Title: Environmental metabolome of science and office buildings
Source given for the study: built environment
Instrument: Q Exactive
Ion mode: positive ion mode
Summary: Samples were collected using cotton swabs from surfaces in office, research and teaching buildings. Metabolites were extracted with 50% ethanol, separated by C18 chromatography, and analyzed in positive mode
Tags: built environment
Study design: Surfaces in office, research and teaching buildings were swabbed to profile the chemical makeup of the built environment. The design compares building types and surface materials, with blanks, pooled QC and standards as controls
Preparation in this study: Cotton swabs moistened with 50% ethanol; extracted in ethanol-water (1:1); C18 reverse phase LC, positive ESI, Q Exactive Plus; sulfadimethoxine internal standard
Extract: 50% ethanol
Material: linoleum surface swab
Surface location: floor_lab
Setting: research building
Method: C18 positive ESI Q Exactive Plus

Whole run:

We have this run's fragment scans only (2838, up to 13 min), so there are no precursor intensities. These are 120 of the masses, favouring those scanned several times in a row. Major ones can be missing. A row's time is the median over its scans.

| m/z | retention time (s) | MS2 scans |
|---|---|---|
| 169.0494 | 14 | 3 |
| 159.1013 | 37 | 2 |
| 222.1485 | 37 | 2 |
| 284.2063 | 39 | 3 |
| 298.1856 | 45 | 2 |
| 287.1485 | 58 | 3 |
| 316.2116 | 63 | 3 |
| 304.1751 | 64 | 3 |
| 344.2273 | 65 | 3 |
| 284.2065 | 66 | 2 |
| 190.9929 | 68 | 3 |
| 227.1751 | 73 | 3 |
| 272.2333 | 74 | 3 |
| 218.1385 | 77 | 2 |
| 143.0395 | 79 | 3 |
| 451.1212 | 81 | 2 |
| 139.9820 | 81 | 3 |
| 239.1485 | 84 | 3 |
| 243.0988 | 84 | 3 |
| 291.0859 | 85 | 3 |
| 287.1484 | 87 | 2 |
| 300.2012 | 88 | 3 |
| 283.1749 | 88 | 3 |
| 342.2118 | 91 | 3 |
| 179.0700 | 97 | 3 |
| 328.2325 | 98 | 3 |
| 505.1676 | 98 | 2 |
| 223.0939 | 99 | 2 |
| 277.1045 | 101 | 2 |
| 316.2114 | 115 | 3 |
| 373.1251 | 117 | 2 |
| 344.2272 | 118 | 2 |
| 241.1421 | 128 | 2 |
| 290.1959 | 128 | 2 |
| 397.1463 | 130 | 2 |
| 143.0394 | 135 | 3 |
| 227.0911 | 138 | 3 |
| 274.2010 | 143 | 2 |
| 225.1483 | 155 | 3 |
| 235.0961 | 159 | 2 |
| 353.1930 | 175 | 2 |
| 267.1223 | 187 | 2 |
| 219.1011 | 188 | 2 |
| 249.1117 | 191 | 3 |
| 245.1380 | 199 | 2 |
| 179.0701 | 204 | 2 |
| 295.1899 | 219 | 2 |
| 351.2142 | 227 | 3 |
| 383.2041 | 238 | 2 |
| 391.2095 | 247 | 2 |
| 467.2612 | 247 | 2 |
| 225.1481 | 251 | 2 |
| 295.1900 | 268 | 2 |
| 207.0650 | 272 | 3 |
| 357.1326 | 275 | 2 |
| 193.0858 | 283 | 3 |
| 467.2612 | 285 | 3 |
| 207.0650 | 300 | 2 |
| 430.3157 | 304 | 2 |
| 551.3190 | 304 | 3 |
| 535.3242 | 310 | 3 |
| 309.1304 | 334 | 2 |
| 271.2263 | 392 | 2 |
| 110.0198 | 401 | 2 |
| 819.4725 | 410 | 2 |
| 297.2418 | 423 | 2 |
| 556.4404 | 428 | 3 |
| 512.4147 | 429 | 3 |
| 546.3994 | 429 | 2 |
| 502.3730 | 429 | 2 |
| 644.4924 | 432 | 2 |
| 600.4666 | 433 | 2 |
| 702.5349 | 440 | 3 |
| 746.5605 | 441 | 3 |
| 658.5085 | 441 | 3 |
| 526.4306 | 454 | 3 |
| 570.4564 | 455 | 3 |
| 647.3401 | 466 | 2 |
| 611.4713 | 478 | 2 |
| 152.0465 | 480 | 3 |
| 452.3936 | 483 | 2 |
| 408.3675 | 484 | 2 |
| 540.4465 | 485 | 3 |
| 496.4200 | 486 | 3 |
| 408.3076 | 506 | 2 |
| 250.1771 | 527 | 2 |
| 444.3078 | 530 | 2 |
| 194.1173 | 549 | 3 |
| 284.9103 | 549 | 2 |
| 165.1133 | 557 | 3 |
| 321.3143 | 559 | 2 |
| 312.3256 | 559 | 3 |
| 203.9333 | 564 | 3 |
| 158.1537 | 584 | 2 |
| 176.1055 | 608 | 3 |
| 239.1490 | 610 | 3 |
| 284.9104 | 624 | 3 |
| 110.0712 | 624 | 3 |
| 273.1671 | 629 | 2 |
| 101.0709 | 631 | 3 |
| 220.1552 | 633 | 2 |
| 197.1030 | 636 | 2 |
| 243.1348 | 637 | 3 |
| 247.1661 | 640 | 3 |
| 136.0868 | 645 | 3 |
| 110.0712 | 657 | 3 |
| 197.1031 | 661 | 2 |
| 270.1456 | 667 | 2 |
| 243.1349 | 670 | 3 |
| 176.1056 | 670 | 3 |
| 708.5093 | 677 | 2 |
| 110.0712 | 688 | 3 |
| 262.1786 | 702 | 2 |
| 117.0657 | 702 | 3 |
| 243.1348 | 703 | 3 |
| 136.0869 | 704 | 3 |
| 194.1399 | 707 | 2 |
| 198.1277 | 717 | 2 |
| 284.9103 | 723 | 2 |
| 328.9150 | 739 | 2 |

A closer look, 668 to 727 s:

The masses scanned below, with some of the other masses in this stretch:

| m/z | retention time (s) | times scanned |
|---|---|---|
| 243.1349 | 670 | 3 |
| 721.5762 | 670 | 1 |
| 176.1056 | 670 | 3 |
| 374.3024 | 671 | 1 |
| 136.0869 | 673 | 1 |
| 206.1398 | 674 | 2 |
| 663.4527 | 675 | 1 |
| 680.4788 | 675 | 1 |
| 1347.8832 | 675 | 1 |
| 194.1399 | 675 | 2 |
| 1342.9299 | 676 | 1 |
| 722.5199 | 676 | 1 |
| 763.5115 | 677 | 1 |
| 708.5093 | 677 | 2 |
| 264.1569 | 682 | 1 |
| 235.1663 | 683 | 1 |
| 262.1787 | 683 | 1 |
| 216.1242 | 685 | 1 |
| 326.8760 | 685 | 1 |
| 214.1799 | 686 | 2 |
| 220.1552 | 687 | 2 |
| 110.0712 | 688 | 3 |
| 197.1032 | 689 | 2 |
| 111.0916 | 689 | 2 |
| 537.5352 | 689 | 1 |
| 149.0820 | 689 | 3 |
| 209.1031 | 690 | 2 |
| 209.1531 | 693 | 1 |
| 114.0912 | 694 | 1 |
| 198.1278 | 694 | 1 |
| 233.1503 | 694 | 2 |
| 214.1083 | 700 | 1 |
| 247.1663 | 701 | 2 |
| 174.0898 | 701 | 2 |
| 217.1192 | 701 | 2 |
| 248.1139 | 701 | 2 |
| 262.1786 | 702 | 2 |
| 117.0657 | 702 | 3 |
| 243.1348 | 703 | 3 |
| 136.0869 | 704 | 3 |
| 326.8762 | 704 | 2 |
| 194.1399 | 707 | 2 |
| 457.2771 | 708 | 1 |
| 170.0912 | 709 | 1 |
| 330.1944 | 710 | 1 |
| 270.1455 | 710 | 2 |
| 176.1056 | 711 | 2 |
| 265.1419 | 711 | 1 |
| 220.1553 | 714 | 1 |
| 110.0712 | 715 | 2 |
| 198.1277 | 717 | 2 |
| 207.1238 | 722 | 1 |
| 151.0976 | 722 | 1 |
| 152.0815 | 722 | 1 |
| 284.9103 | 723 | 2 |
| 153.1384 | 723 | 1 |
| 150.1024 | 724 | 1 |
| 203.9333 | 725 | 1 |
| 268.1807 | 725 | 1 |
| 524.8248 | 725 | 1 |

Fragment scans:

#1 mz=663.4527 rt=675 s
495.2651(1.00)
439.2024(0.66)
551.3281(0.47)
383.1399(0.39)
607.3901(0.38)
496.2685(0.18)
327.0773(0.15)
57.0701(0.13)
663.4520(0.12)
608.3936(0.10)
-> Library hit: Tris(2,4-di-tert-butylphenyl)phosphate; C42H63O4P; [M+H]+; CC(C)(C)c1ccc(OP(=O)(Oc2ccc(C(C)(C)C)cc2C(C)(C)C)Oc2ccc(C(C)(C)C)cc2C(C)(C)C)c(C(C)(C)C)c1. Belongs to Organic phosphoric acids and derivatives.
Annotated peaks: 327.0773 = C18H16O4P+ | 383.1399 = C22H24O4P+ | 439.2024 = C26H32O4P+ | 495.2651 = C30H40O4P+ (loss of C12H24) | 551.3281 = C34H48O4P+ (loss of C8H16) | 607.3901 = C38H56O4P+ (loss of C4H8) | 663.4520 = C42H64O4P+ precursor

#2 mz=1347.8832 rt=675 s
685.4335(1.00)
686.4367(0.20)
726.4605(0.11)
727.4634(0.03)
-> Elutes with scan 1, and together they fit one molecule, C42H63O4P, as [M+H]+ there and [2M+Na]+ here. The ion is then C84H126NaO8P2+.

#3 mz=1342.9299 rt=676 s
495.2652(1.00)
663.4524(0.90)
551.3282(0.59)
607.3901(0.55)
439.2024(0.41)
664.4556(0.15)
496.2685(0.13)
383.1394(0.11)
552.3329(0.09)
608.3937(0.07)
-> Comes out with scan 1, and together they fit one molecule, C42H63O4P, as [M+H]+ there and [2M+NH4]+ here. The ion is then C84H130NO8P2+.

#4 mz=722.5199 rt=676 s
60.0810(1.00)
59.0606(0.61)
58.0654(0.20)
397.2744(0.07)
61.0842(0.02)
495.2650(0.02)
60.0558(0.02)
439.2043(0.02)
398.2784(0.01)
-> Small ions: 60.0810 C3H10N+, 59.0606 C2H7N2+, 58.0654 C3H8N+. No formula scored well. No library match.

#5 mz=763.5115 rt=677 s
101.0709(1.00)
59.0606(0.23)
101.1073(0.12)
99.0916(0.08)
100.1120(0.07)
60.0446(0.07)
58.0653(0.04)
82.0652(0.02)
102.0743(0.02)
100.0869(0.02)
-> Small ions: 101.1073 C5H13N2+, 101.0709 C4H9N2O+, 100.1120 C6H14N+, 99.0916 C5H11N2+, 60.0446 C2H6NO+, 59.0606 C2H7N2+. No formula scored well. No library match.

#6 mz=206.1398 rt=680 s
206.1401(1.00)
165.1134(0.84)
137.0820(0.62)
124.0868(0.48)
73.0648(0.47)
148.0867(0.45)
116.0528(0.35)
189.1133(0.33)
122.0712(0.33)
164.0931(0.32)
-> Best ion formula, uncertain: C10H16N5+. (p = 0.88).
Annotated peaks: 122.0712 = C6H8N3+ (loss of C4H8N2) | 124.0868 = C6H10N3+ (loss of C4H6N2) | 137.0820 = C6H9N4+ (loss of C4H7N) | 148.0867 = C8H10N3+ (loss of C2H6N2) | 164.0931 = C7H10N5+ (loss of C3H6) | 165.1134 = C8H13N4+ (loss of C2H3N) | 189.1133 = C10H13N4+ (loss of NH3) | 206.1401 = C10H16N5+ precursor

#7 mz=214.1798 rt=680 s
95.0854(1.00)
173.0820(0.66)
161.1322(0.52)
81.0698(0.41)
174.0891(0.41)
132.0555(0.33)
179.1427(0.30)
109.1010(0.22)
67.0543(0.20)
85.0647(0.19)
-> Likely formula C12H20O2 ([M+NH4]+, ion C12H24NO2+). (p = 0.76).
Annotated peaks: 67.0543 = C5H7+ (loss of C7H17NO2) | 81.0698 = C6H9+ (loss of C6H15NO2) | 85.0647 = C5H9O+ (loss of C7H15NO) | 95.0854 = C7H11+ (loss of C5H13NO2) | 109.1010 = C8H13+ (loss of C4H11NO2) | 161.1322 = C12H17+ (loss of 2 H2O + NH3) | 179.1427 = C12H19O+ (loss of H2O + NH3)

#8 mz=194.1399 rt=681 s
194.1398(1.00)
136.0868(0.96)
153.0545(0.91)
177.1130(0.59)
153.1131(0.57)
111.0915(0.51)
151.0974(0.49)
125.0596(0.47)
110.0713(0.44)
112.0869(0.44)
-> Best ion formula, uncertain: C9H16N5+. (p = 0.88).
Annotated peaks: 110.0713 = C5H8N3+ (loss of C4H8N2) | 111.0915 = C6H11N2+ (loss of C3H5N3) | 112.0869 = C5H10N3+ (loss of C4H6N2) | 136.0868 = C7H10N3+ (loss of C2H6N2) | 151.0974 = C7H11N4+ (loss of C2H5N) | 153.1131 = C7H13N4+ (loss of C2H3N) | 194.1398 = C9H16N5+ precursor

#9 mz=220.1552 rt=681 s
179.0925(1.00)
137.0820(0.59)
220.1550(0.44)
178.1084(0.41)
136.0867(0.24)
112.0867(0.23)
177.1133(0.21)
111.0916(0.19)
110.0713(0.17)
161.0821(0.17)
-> Best ion formula, uncertain: C11H18N5+. (p = 0.52).
Annotated peaks: 110.0713 = C5H8N3+ (loss of C6H10N2) | 111.0916 = C6H11N2+ (loss of C5H7N3) | 112.0867 = C5H10N3+ (loss of C6H8N2) | 136.0867 = C7H10N3+ (loss of C4H8N2) | 137.0820 = C6H9N4+ (loss of C5H9N) | 161.0821 = C8H9N4+ (loss of C3H9N) | 178.1084 = C8H12N5+ (loss of C3H6) | 220.1550 = C11H18N5+ precursor

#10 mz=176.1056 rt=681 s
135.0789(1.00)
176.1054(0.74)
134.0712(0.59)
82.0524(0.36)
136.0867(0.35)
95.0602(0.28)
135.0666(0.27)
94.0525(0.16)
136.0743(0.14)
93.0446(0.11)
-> Small ions: 136.0867 C7H10N3+, 135.0666 C6H7N4+, 134.0712 C7H8N3+. No formula scored well. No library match.

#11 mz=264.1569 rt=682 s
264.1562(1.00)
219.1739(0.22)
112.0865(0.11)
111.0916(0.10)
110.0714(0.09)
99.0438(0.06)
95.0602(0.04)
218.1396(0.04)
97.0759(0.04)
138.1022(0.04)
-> Small ions: 112.0865 C5H10N3+, 111.0916 C6H11N2+, 99.0438 C5H7O2+, 97.0759 C5H9N2+. No formula scored well. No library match.

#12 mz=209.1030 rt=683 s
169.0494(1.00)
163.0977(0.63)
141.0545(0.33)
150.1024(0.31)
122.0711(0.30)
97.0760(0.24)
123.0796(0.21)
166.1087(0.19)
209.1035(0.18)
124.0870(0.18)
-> Best ion formula, uncertain: C9H13N4O2+. A better scan would help confirm this. (p = 0.76).
Annotated peaks: 97.0760 = C5H9N2+ (loss of C4H4N2O2) | 122.0711 = C6H8N3+ (loss of C3H5NO2) | 124.0870 = C6H10N3+ (loss of C3H3NO2) | 150.1024 = C8H12N3+ (loss of CHNO2) | 163.0977 = C8H11N4+ (loss of CH2O2) | 209.1035 = C9H13N4O2+ precursor

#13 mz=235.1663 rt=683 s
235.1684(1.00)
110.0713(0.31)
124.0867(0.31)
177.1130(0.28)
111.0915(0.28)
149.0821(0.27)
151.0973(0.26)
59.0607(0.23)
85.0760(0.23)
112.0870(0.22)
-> Ranked ion formulas (unconfirmed): C11H19N6+ 0.74. Under C11H19N6+: fragment formulas: 151.0973 C7H11N4+, 149.0821 C7H9N4+, 124.0867 C6H10N3+, 112.0870 C5H10N3+, 111.0915 C6H11N2+, 110.0713 C5H8N3+, 85.0760 C4H9N2+, 59.0607 C2H7N2+. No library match.

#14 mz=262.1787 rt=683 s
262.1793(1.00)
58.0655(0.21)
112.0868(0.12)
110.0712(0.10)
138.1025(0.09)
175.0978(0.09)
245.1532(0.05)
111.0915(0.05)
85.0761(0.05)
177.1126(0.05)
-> Best ion formula, uncertain: C16H24NO2+. A better scan would help confirm this.

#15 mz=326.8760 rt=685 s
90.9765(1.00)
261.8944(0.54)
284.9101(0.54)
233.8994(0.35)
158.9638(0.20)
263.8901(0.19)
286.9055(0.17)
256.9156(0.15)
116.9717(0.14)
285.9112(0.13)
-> Likely inorganic or metal-containing ion. (p = 0.80)

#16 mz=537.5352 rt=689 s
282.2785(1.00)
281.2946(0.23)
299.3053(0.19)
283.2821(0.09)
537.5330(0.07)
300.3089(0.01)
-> [M+H]+ of C34H68N2O2; a weak lead is N-[2-(hexadecanoylamino)ethyl]hexadecanamide, CCCCCCCCCCCCCCCC(=O)NCCNC(=O)CCCCCCCCCCCCCCC or something close to it. (p = 0.68). Likely class: Fatty Acyls.
Annotated peaks: 281.2946 = C18H37N2+ | 282.2785 = C18H36NO+ | 299.3053 = C18H39N2O+ | 537.5330 = C34H69N2O2+ precursor

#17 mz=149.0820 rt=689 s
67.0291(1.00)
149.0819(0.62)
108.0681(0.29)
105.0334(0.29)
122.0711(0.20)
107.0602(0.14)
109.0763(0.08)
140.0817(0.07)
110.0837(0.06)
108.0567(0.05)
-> Likely formula C7H8N4 ([M+H]+, ion C7H9N4+). (p = 0.80).
Annotated peaks: 67.0291 = C3H3N2+ (loss of C4H6N2) | 107.0602 = C6H7N2+ (loss of CH2N2) | 108.0681 = C6H8N2+• | 109.0763 = C6H9N2+ (loss of CN2) | 122.0711 = C6H8N3+ (loss of HCN) | 149.0819 = C7H9N4+ precursor
Ranked candidates for C7H8N4 [M+H]+: 0.09 (4,6-Dimethylpyrimidin-2-yl)cyanamide, Cc1cc(C)nc(NC#N)n1 | 0.09 (2,6-dimethylpyrimidin-4-yl)cyanamide, Cc1cc(NC#N)nc(C)n1 | 0.06 5,7-dimethyl-[1,2,4]triazolo[1,5-a]pyrimidine, Cc1cc(C)n2ncnc2n1 | 0.76 other

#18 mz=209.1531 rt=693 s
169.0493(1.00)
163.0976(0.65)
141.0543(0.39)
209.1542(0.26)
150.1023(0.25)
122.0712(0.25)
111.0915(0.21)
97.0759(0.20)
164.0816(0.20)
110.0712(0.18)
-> Small ions: 150.1023 C8H12N3+. No formula scored well. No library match.

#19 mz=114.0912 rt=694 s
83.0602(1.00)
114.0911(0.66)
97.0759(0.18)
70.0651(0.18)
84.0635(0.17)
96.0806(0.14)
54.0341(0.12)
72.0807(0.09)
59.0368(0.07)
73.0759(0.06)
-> Likely formula C6H11NO ([M+H]+, ion C6H12NO+).

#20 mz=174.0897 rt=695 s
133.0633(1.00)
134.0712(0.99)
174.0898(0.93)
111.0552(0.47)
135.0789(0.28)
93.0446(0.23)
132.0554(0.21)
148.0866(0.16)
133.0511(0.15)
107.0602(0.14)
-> Small ions: 134.0712 C7H8N3+, 133.0511 C6H5N4+, 132.0554 C7H6N3+, 107.0602 C6H7N2+. No formula scored well. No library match.

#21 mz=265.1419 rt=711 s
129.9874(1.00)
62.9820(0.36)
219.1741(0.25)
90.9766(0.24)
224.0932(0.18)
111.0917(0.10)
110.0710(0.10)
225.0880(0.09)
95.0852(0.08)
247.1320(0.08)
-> Best ion formula, uncertain: C15H21O4+. The call may need more than this one scan. Much of the strong signal is not assigned to this ion.

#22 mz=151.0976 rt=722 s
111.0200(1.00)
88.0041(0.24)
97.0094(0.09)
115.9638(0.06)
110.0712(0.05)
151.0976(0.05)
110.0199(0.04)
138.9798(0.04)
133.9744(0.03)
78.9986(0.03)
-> Best ion formula, uncertain: C7H11N4+. Much of the strong signal is not assigned to this ion.

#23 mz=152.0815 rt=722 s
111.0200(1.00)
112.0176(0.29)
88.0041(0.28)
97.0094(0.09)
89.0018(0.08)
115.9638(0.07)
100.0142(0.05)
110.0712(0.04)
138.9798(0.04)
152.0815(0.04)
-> Best ion formula, uncertain: C7H10N3O+. The call may need more than this one scan. Much of the strong signal is not assigned to this ion.

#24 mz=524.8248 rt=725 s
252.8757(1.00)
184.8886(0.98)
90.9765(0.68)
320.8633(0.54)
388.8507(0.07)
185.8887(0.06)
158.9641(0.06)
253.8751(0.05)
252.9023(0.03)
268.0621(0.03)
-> Likely inorganic or metal-containing ion. (p = 0.80)

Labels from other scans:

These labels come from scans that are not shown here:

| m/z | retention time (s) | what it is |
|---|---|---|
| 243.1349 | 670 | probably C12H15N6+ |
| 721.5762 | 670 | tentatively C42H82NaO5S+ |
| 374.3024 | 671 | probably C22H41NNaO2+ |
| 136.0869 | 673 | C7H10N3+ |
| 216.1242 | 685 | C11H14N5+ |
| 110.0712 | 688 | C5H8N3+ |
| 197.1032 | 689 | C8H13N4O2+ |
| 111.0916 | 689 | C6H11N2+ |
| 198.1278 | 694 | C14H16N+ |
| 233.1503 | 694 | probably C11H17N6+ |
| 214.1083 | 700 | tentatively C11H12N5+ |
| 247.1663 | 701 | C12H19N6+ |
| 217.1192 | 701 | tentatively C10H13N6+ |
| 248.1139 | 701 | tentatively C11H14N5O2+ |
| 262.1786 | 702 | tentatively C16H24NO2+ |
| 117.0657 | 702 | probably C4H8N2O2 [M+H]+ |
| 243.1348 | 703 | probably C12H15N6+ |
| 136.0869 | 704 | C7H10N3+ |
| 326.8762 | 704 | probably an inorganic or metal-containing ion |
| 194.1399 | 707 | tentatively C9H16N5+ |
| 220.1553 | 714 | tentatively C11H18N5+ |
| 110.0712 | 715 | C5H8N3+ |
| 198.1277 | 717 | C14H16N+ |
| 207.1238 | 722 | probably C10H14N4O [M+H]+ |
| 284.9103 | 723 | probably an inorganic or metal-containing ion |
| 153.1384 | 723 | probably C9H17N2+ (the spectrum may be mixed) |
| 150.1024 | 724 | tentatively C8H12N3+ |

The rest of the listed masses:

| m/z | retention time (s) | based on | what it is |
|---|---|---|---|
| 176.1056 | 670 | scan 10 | unlabelled |
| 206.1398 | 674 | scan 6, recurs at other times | tentatively C10H16N5+ (perhaps background, or a peak's tail) |
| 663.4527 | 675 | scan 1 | putatively Tris(2,4-di-tert-butylphenyl)phosphate, C42H63O4P [M+H]+, usually a lab contaminant |
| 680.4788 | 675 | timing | probably [M+NH4]+ of the molecule that gives 663.4527 (putatively Tris(2,4-di-tert-butylphenyl)phosphate), usually a lab contaminant |
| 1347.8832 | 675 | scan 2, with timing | probably [2M+Na]+ of the molecule that gives 663.4527 (putatively Tris(2,4-di-tert-butylphenyl)phosphate), usually a lab contaminant |
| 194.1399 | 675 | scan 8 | tentatively C9H16N5+ |
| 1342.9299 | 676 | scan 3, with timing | probably [2M+NH4]+ of the molecule that gives 663.4527 (putatively Tris(2,4-di-tert-butylphenyl)phosphate), usually a lab contaminant |
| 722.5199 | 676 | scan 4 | unlabelled |
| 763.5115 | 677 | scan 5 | unlabelled |
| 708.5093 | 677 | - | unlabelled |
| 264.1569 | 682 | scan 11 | unlabelled |
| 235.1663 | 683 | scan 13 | unlabelled |
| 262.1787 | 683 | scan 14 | tentatively C16H24NO2+ |
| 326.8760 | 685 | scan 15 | probably an inorganic or metal-containing ion |
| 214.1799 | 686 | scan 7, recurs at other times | probably C12H20O2 [M+NH4]+ (perhaps background, or a peak's tail) |
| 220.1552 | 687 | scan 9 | tentatively C11H18N5+ |
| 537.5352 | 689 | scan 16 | tentatively N-[2-(hexadecanoylamino)ethyl]hexadecanamide or an isomer, C34H68N2O2 [M+H]+, usually a lab contaminant |
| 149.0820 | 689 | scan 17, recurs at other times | probably C7H8N4 [M+H]+ (perhaps background, or a peak's tail) |
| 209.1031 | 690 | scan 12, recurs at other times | tentatively C9H13N4O2+ (perhaps background, or a peak's tail) |
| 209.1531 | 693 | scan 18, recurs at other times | unlabelled (perhaps background, or a peak's tail) |
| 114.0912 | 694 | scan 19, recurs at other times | probably C6H11NO [M+H]+ (perhaps background, or a peak's tail) |
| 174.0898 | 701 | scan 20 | unlabelled |
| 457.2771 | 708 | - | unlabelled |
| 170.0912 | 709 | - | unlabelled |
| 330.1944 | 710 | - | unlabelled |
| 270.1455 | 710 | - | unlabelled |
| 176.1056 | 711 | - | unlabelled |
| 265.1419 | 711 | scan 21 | tentatively C15H21O4+ (the spectrum may be mixed) |
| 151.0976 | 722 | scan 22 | tentatively C7H11N4+ (the spectrum may be mixed) |
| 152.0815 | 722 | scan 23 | tentatively C7H10N3O+ (the spectrum may be mixed) |
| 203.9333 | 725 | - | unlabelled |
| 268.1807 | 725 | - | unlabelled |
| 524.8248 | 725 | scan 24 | probably an inorganic or metal-containing ion |

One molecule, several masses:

- At 675 s, 4 masses probably come from one molecule, putatively Tris(2,4-di-tert-butylphenyl)phosphate (C42H63O4P), usually a lab contaminant: 663.4527 [M+H]+, 680.4788 [M+NH4]+, 1347.8832 [2M+Na]+ and 1342.9299 [2M+NH4]+.